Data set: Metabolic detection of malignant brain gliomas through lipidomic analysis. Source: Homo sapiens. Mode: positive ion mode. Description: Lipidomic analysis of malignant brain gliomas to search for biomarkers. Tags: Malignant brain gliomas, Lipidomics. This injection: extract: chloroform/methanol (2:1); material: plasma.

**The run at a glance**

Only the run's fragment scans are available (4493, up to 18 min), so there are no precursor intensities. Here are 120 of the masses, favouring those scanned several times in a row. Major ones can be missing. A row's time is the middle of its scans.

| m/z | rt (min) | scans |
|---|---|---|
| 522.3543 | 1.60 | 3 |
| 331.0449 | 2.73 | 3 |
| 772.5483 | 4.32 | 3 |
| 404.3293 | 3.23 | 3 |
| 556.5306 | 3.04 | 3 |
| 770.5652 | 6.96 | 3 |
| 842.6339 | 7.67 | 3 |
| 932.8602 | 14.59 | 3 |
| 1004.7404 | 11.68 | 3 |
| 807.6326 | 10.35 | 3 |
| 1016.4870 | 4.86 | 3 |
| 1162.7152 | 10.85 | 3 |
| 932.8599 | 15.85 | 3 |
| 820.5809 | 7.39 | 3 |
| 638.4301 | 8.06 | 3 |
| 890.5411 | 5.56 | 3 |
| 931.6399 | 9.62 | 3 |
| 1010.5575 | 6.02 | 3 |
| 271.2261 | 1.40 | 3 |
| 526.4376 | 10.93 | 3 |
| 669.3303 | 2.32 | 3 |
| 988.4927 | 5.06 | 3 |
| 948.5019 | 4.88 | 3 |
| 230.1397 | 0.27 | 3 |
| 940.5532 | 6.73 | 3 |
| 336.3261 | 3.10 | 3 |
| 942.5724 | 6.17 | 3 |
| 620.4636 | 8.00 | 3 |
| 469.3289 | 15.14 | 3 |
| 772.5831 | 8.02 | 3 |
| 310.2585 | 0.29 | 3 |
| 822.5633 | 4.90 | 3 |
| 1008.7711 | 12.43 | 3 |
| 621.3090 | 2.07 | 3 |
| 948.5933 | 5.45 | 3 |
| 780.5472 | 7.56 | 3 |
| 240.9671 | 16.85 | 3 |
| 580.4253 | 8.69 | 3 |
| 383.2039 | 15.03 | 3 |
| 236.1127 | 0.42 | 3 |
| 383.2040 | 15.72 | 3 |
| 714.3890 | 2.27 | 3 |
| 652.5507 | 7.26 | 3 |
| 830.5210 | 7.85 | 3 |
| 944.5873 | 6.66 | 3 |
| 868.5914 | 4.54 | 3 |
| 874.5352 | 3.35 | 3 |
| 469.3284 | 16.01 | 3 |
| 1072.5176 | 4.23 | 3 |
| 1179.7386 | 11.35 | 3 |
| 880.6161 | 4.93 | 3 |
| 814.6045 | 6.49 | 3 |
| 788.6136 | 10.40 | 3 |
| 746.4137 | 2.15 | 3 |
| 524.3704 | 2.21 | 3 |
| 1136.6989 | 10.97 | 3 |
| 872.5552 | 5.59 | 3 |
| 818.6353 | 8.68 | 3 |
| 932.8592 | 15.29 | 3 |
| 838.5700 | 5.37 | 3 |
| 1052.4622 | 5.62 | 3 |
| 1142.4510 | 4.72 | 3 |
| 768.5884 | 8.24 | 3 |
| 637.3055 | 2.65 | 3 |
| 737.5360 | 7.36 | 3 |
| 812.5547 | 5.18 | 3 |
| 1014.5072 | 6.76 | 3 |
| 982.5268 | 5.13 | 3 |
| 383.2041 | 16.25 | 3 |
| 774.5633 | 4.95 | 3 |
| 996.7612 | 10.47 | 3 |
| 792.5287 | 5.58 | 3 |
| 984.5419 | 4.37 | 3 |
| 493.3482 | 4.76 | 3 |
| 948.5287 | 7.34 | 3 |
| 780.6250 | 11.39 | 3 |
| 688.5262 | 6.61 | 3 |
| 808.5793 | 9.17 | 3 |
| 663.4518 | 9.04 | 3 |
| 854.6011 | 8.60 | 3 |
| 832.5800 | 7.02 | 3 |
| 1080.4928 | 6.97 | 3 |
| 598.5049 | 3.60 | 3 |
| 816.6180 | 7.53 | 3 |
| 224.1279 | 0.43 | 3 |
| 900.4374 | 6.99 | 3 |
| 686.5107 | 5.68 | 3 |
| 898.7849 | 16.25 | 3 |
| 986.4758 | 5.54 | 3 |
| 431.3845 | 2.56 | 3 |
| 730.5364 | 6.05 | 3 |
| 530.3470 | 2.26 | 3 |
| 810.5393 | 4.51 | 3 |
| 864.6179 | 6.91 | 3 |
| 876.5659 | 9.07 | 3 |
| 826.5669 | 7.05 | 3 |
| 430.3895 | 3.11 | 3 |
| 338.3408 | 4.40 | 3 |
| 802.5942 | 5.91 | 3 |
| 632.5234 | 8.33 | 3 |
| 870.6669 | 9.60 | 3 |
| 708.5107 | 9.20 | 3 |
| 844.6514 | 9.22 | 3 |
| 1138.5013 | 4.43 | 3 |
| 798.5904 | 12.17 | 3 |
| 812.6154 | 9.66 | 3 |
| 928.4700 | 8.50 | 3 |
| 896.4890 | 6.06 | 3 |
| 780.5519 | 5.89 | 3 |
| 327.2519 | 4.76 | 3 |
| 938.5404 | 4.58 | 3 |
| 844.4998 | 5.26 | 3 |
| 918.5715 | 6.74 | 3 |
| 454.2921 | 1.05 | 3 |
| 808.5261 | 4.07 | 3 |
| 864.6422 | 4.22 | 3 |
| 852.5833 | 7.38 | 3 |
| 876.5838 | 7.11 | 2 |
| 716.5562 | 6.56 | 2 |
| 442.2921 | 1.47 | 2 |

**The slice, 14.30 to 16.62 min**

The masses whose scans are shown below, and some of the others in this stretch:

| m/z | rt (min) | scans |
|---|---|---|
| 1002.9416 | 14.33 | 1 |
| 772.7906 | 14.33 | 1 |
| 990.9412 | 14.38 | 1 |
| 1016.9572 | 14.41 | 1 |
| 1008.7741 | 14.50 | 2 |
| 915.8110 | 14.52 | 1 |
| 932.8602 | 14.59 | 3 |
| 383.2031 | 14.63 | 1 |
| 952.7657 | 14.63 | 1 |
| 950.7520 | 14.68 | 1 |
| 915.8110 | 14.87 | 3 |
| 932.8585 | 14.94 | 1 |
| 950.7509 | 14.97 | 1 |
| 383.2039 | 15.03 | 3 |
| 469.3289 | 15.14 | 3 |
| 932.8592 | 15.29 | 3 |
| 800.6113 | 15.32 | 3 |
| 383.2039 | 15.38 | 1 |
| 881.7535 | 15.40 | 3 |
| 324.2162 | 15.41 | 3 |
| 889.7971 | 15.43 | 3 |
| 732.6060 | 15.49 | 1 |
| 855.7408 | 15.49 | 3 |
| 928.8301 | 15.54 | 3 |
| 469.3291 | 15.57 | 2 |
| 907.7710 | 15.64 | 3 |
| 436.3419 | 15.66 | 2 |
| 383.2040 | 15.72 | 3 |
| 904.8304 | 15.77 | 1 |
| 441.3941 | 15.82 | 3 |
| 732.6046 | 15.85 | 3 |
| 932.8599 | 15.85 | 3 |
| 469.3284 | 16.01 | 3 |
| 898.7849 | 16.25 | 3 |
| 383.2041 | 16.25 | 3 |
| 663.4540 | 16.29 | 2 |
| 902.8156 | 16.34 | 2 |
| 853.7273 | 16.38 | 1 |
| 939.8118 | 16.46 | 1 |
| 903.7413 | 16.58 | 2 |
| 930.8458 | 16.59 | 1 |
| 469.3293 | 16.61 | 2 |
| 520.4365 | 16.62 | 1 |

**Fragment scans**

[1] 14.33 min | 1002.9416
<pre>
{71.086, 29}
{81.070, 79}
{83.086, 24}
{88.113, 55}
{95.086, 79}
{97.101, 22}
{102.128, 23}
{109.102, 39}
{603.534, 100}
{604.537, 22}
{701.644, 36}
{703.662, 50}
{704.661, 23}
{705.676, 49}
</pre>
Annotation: Ion formula C64H124NO6+; adduct and structure open.
Peak assignments: 71.086 = C5H11+ | 81.070 = C6H9+ | 83.086 = C6H11+ | 95.086 = C7H11+ | 97.101 = C7H13+ | 109.102 = C8H13+ | 603.534 = C39H71O4+ | 701.644 = C46H85O4+ | 703.662 = C46H87O4+ | 704.661 = C45H86NO4+ | 705.676 = C46H89O4+

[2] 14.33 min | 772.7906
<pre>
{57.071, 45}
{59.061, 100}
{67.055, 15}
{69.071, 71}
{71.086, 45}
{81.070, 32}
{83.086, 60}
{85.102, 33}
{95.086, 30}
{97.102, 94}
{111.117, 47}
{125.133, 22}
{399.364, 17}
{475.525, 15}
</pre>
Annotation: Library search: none. Formula: undetermined. By mass alone: 125.133 C9H17+, 111.117 C8H15+, 97.102 C7H13+, 95.086 C7H11+, 85.102 C6H13+, 83.086 C6H11+, 81.070 C6H9+, 71.086 C5H11+, 69.071 C5H9+, 67.055 C5H7+, 59.061 C2H7N2+, 57.071 C4H9+.

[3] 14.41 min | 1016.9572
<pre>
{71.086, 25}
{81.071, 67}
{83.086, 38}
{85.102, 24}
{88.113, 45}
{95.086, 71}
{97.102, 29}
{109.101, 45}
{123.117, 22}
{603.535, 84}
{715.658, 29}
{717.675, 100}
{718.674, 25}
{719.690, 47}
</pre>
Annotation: Ion formula C65H126NO6+; adduct and structure open.
Peak assignments: 71.086 = C5H11+ | 81.071 = C6H9+ | 83.086 = C6H11+ | 85.102 = C6H13+ | 95.086 = C7H11+ | 97.102 = C7H13+ | 109.101 = C8H13+ | 123.117 = C9H15+ | 603.535 = C39H71O4+ | 717.675 = C47H89O4+ | 718.674 = C46H88NO4+ | 719.690 = C47H91O4+

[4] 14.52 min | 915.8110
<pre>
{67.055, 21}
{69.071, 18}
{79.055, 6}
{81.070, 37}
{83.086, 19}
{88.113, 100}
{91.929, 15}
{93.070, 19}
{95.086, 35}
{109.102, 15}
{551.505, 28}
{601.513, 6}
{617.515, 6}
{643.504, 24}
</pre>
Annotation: Ion formula C57H107N2O6+; adduct and structure open. Another ion of the same compound would help confirm this.
Peak assignments: 67.055 = C5H7+ | 69.071 = C5H9+ | 79.055 = C6H7+ | 81.070 = C6H9+ | 83.086 = C6H11+ | 88.113 = C5H14N+ | 93.070 = C7H9+ | 95.086 = C7H11+ | 109.102 = C8H13+ | 551.505 = C35H67O4+ | 617.515 = C39H69O5+

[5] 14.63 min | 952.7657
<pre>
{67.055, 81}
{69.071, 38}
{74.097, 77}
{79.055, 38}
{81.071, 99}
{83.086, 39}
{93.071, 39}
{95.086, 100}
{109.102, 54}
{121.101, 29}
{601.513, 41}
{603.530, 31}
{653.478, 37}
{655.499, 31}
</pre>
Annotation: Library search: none. Formula: undetermined. By mass alone: 121.101 C9H13+, 109.102 C8H13+, 95.086 C7H11+, 93.071 C7H9+, 83.086 C6H11+, 81.071 C6H9+, 79.055 C6H7+, 74.097 C4H12N+, 69.071 C5H9+, 67.055 C5H7+.

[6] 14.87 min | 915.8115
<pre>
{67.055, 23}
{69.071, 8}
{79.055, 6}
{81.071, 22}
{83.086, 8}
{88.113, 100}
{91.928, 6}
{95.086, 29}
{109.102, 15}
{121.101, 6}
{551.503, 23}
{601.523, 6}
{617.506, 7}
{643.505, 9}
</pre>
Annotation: Ion formula C57H107N2O6+; adduct and structure open. Another ion of the same compound would help confirm this.
Peak assignments: 67.055 = C5H7+ | 69.071 = C5H9+ | 79.055 = C6H7+ | 81.071 = C6H9+ | 83.086 = C6H11+ | 88.113 = C5H14N+ | 95.086 = C7H11+ | 109.102 = C8H13+ | 121.101 = C9H13+ | 551.503 = C35H67O4+ | 601.523 = C39H69O4+

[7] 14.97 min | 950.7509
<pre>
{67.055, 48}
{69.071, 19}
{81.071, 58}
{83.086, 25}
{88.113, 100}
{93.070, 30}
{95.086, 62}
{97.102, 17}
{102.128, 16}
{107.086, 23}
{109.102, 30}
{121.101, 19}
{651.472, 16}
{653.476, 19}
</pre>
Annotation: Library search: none. Formula: undetermined. By mass alone: 121.101 C9H13+, 109.102 C8H13+, 107.086 C8H11+, 102.128 C6H16N+, 97.102 C7H13+, 95.086 C7H11+, 93.070 C7H9+, 88.113 C5H14N+, 83.086 C6H11+, 81.071 C6H9+, 69.071 C5H9+, 67.055 C5H7+.

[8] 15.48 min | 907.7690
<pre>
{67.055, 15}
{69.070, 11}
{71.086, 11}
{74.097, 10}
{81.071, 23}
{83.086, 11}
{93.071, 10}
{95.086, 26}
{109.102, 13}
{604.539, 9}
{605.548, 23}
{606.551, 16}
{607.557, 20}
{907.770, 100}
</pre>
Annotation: C57H104NaO6+; most likely C57H104O6 as [M+Na]+. No structure assigned. Likely class: Glycerolipids. This scan alone may not settle the call.
Peak assignments: 67.055 = C5H7+ | 69.070 = C5H9+ | 71.086 = C5H11+ | 81.071 = C6H9+ | 83.086 = C6H11+ | 93.071 = C7H9+ | 95.086 = C7H11+ | 109.102 = C8H13+ | 605.548 = C37H74NaO4+ | 907.770 = C57H104NaO6+ (precursor)

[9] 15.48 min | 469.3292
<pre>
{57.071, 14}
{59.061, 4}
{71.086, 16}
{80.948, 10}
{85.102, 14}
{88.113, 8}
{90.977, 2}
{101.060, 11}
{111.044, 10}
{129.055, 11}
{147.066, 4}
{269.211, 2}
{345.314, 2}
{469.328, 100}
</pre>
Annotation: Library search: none. Ranked ion formulas (unconfirmed): C22H49N2O6S+, score 0.30. By mass alone: 101.060 C5H9O2+, 88.113 C5H14N+, 85.102 C6H13+, 71.086 C5H11+, 59.061 C2H7N2+, 57.071 C4H9+.

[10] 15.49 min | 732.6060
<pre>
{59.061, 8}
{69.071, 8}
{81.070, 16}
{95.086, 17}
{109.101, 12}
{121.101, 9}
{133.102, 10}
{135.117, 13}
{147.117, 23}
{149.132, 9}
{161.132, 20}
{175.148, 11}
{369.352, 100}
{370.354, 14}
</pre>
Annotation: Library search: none. Ranked ion formulas (unconfirmed): C52H78NO+, score 0.20. By mass alone: 161.132 C12H17+, 149.132 C11H17+, 147.117 C11H15+, 135.117 C10H15+, 133.102 C10H13+, 121.101 C9H13+, 109.101 C8H13+, 95.086 C7H11+, 81.070 C6H9+, 69.071 C5H9+, 59.061 C2H7N2+.

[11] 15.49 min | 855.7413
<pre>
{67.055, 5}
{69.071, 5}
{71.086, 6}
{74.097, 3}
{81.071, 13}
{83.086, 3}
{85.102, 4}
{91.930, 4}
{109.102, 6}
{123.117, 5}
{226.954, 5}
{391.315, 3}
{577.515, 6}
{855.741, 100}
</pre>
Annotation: A weak lead: HexCer 44:2;O2, C50H95NO8, [M+NH4]+. This scan alone may not settle the call.
Peak assignments: 67.055 = C5H7+ | 69.071 = C5H9+ | 71.086 = C5H11+ | 74.097 = C4H12N+ | 81.071 = C6H9+ | 83.086 = C6H11+ | 85.102 = C6H13+ | 109.102 = C8H13+ | 123.117 = C9H15+ | 577.515 = C32H69N2O6+ | 855.741 = C50H99N2O8+ (precursor)

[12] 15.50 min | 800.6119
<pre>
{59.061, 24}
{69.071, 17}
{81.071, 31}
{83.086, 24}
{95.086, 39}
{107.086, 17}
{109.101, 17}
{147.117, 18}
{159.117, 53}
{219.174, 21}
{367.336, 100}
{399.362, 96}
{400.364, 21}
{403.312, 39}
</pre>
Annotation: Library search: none. Formula: undetermined. By mass alone: 159.117 C12H15+, 147.117 C11H15+, 109.101 C8H13+, 107.086 C8H11+, 95.086 C7H11+, 83.086 C6H11+, 81.071 C6H9+, 69.071 C5H9+, 59.061 C2H7N2+.

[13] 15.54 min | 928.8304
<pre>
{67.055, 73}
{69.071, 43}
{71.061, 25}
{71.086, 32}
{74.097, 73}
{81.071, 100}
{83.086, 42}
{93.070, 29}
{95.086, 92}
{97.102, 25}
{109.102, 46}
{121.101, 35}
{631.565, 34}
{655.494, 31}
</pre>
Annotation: Ion formula probably C59H110NO6+.
Peak assignments: 67.055 = C5H7+ | 69.071 = C5H9+ | 71.086 = C5H11+ | 81.071 = C6H9+ | 83.086 = C6H11+ | 93.070 = C7H9+ | 95.086 = C7H11+ | 97.102 = C7H13+ | 109.102 = C8H13+ | 121.101 = C9H13+ | 631.565 = C41H75O4+

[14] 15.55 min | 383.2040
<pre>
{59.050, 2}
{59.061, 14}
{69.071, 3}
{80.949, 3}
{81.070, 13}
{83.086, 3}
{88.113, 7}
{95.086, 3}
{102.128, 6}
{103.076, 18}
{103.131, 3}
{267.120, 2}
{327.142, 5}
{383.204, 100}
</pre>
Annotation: Likely Tributyl citrate, CCCCOC(=O)CC(O)(CC(=O)OCCCC)C(=O)OCCCC (C18H32O7, [M+Na]+).
Chance of each structure for C18H32O7 [M+Na]+: Tributyl citrate, CCCCOC(=O)CC(O)(CC(=O)OCCCC)C(=O)OCCCC, p=0.71 | not listed, p=0.29
Peak assignments: 59.050 = C3H7O+ | 69.071 = C5H9+ | 81.070 = C6H9+ | 83.086 = C6H11+ | 95.086 = C7H11+ | 103.076 = C5H11O2+ | 267.120 = C12H20NaO5+ | 327.142 = C14H24NaO7+ | 383.204 = C18H32NaO7+ (precursor)

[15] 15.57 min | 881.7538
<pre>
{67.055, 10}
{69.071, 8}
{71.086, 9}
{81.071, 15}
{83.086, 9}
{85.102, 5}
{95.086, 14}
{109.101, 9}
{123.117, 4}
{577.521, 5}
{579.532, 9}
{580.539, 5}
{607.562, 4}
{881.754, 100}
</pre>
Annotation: Ion formula probably C55H102NaO6+.
Peak assignments: 67.055 = C5H7+ | 69.071 = C5H9+ | 71.086 = C5H11+ | 81.071 = C6H9+ | 83.086 = C6H11+ | 85.102 = C6H13+ | 95.086 = C7H11+ | 109.101 = C8H13+ | 123.117 = C9H15+ | 579.532 = C35H72NaO4+ | 881.754 = C55H102NaO6+ (precursor)

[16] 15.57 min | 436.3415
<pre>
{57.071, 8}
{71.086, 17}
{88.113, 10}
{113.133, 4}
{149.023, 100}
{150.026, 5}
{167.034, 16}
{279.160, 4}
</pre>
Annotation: C26H46NO4+; most likely C26H42O4 as [M+NH4]+. No structure assigned.
Chance of each structure for C26H42O4 [M+NH4]+: Dinonyl phthalate, CCCCCCCCCOC(=O)c1ccccc1C(=O)OCCCCCCCCC, p=0.11 | Octyl decyl phthalate, CCCCCCCCCCOC(=O)c1ccccc1C(=O)OCCCCCCCC, p=0.05 | 1-O-heptyl 2-O-undecyl benzene-1,2-dicarboxylate, CCCCCCCCCCCOC(=O)c1ccccc1C(=O)OCCCCCCC, p=0.04 | bis(2-ethylheptyl) benzene-1,2-dicarboxylate, CCCCCC(CC)COC(=O)c1ccccc1C(=O)OCC(CC)CCCCC, p=0.03 | not listed, p=0.77
Peak assignments: 57.071 = C4H9+ | 71.086 = C5H11+ | 149.023 = C8H5O3+ | 167.034 = C8H7O4+ | 279.160 = C16H23O4+

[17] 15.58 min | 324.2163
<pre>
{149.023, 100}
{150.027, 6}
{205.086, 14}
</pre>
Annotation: [M+NH4]+ of C18H26O4; a weak lead is 2-O-(3-methylbutyl) 1-O-pentyl benzene-1,2-dicarboxylate, CCCCCOC(=O)c1ccccc1C(=O)OCCC(C)C or something close to it.
Peak assignments: 149.023 = C8H5O3+

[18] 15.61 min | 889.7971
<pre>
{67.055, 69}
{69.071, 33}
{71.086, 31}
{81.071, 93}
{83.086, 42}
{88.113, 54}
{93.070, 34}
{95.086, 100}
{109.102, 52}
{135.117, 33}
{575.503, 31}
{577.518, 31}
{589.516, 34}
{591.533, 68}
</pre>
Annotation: Ion formula probably C55H105N2O6+. Another ion of the same compound would help confirm this.
Peak assignments: 67.055 = C5H7+ | 69.071 = C5H9+ | 71.086 = C5H11+ | 81.071 = C6H9+ | 83.086 = C6H11+ | 88.113 = C5H14N+ | 93.070 = C7H9+ | 95.086 = C7H11+ | 109.102 = C8H13+ | 135.117 = C10H15+ | 589.516 = C33H69N2O6+ | 591.533 = C33H71N2O6+

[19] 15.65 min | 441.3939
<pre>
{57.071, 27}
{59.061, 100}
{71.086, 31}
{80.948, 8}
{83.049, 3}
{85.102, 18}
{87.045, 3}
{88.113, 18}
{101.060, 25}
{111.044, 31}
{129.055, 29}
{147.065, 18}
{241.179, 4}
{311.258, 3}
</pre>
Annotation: C27H53O4+; most likely C27H52O4 as [M+H]+. No structure assigned.
Chance of each structure for C27H52O4 [M+H]+: CCCCCCCCCCCCCOC(=O)CCCCC(=O)OCCCCCCCC (in silico), p=0.14 | not listed, p=0.86
Peak assignments: 57.071 = C4H9+ | 71.086 = C5H11+ | 85.102 = C6H13+ | 101.060 = C5H9O2+ | 111.044 = C6H7O2+ | 129.055 = C6H9O3+ | 147.065 = C6H11O4+

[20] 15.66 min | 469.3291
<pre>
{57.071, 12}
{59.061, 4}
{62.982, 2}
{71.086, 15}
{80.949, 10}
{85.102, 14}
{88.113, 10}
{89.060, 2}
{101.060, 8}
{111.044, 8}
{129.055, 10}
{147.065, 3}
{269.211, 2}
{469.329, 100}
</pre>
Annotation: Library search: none. Ranked ion formulas (unconfirmed): C22H49N2O6S+, score 0.14. By mass alone: 111.044 C6H7O2+, 101.060 C5H9O2+, 89.060 C4H9O2+, 88.113 C5H14N+, 85.102 C6H13+, 71.086 C5H11+, 59.061 C2H7N2+, 57.071 C4H9+.

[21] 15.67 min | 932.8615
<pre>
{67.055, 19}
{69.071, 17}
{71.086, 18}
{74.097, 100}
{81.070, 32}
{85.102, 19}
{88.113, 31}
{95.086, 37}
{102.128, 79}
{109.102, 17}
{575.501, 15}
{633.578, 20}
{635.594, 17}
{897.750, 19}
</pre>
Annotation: Ion formula probably C59H114NO6+.
Peak assignments: 67.055 = C5H7+ | 69.071 = C5H9+ | 71.086 = C5H11+ | 81.070 = C6H9+ | 85.102 = C6H13+ | 95.086 = C7H11+ | 109.102 = C8H13+

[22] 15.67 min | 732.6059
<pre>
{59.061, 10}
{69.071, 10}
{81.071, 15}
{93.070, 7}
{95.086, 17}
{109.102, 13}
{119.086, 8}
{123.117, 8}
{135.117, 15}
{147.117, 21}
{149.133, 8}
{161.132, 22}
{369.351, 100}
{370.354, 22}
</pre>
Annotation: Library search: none. Formula: undetermined. By mass alone: 161.132 C12H17+, 149.133 C11H17+, 147.117 C11H15+, 135.117 C10H15+, 123.117 C9H15+, 119.086 C9H11+, 109.102 C8H13+, 95.086 C7H11+, 93.070 C7H9+, 81.071 C6H9+, 69.071 C5H9+, 59.061 C2H7N2+.

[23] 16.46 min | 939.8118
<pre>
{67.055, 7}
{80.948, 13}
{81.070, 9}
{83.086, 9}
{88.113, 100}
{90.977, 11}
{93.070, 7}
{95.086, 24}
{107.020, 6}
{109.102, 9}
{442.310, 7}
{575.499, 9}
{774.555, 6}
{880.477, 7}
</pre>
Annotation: Ion formula C59H107N2O6+; adduct and structure open. Another ion of the same compound would help confirm this.
Peak assignments: 67.055 = C5H7+ | 81.070 = C6H9+ | 83.086 = C6H11+ | 88.113 = C5H14N+ | 93.070 = C7H9+ | 95.086 = C7H11+ | 109.102 = C8H13+ | 442.310 = C31H40NO+ | 575.499 = C32H67N2O6+

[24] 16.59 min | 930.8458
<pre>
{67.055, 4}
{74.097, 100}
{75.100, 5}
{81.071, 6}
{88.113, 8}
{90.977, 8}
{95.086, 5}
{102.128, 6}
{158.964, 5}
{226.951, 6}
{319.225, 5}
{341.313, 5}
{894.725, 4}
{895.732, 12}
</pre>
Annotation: Ion formula C59H112NO6+; adduct and structure open.
Peak assignments: 67.055 = C5H7+ | 81.071 = C6H9+ | 95.086 = C7H11+

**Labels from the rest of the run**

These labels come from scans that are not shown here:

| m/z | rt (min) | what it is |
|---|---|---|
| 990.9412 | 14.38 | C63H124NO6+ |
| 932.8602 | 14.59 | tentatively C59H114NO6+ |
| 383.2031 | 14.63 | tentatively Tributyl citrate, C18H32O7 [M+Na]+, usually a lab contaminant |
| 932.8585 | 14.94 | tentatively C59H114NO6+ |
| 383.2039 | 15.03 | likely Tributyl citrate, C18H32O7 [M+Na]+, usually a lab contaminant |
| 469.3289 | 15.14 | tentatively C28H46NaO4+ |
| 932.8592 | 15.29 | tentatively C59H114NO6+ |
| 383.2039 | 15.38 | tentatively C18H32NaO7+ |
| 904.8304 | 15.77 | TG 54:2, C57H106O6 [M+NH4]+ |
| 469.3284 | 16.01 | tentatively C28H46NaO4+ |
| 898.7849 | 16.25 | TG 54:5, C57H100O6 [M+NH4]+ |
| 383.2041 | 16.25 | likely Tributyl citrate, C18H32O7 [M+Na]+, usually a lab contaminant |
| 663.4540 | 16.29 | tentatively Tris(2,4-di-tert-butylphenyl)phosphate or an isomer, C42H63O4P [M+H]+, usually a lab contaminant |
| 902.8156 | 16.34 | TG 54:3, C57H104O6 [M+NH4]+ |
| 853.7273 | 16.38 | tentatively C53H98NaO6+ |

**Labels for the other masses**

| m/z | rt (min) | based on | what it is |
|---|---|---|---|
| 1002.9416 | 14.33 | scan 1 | C64H124NO6+ |
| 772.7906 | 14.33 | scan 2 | unknown |
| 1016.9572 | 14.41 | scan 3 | C65H126NO6+ |
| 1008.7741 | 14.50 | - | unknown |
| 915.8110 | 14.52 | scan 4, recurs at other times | probably C57H107N2O6+ (perhaps background, or a peak's tail) |
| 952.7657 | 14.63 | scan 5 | unknown |
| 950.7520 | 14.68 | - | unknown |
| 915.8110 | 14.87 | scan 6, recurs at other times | probably C57H107N2O6+ (perhaps background, or a peak's tail) |
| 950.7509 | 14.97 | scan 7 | unknown |
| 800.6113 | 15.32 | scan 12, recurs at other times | unknown (perhaps background, or a peak's tail) |
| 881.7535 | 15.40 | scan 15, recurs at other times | tentatively C55H102NaO6+ (perhaps background, or a peak's tail) |
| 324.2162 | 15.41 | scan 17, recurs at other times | tentatively 2-O-(3-methylbutyl) 1-O-pentyl benzene-1,2-dicarboxylate or an isomer, C18H26O4 [M+NH4]+, usually a lab contaminant (perhaps background, or a peak's tail) |
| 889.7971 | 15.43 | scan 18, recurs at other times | tentatively C55H105N2O6+ (perhaps background, or a peak's tail) |
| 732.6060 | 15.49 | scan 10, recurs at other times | unknown (perhaps background, or a peak's tail) |
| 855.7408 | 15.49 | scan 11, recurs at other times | tentatively HexCer 44:2;O2, C50H95NO8 [M+NH4]+ (perhaps background, or a peak's tail) |
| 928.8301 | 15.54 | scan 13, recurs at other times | tentatively C59H110NO6+ (perhaps background, or a peak's tail) |
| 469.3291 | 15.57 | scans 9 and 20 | unknown |
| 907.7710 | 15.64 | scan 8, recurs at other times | probably C57H104O6 [M+Na]+ (perhaps background, or a peak's tail) |
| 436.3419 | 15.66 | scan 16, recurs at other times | probably C26H42O4 [M+NH4]+ (perhaps background, or a peak's tail) |
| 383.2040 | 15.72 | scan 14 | likely Tributyl citrate, C18H32O7 [M+Na]+, usually a lab contaminant |
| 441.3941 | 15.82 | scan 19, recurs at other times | probably C27H52O4 [M+H]+ (perhaps background, or a peak's tail) |
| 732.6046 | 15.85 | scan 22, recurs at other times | unknown (perhaps background, or a peak's tail) |
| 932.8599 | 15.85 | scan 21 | tentatively C59H114NO6+ |
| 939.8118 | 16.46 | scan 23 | probably C59H107N2O6+ |
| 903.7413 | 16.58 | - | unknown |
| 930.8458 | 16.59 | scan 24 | C59H112NO6+ |
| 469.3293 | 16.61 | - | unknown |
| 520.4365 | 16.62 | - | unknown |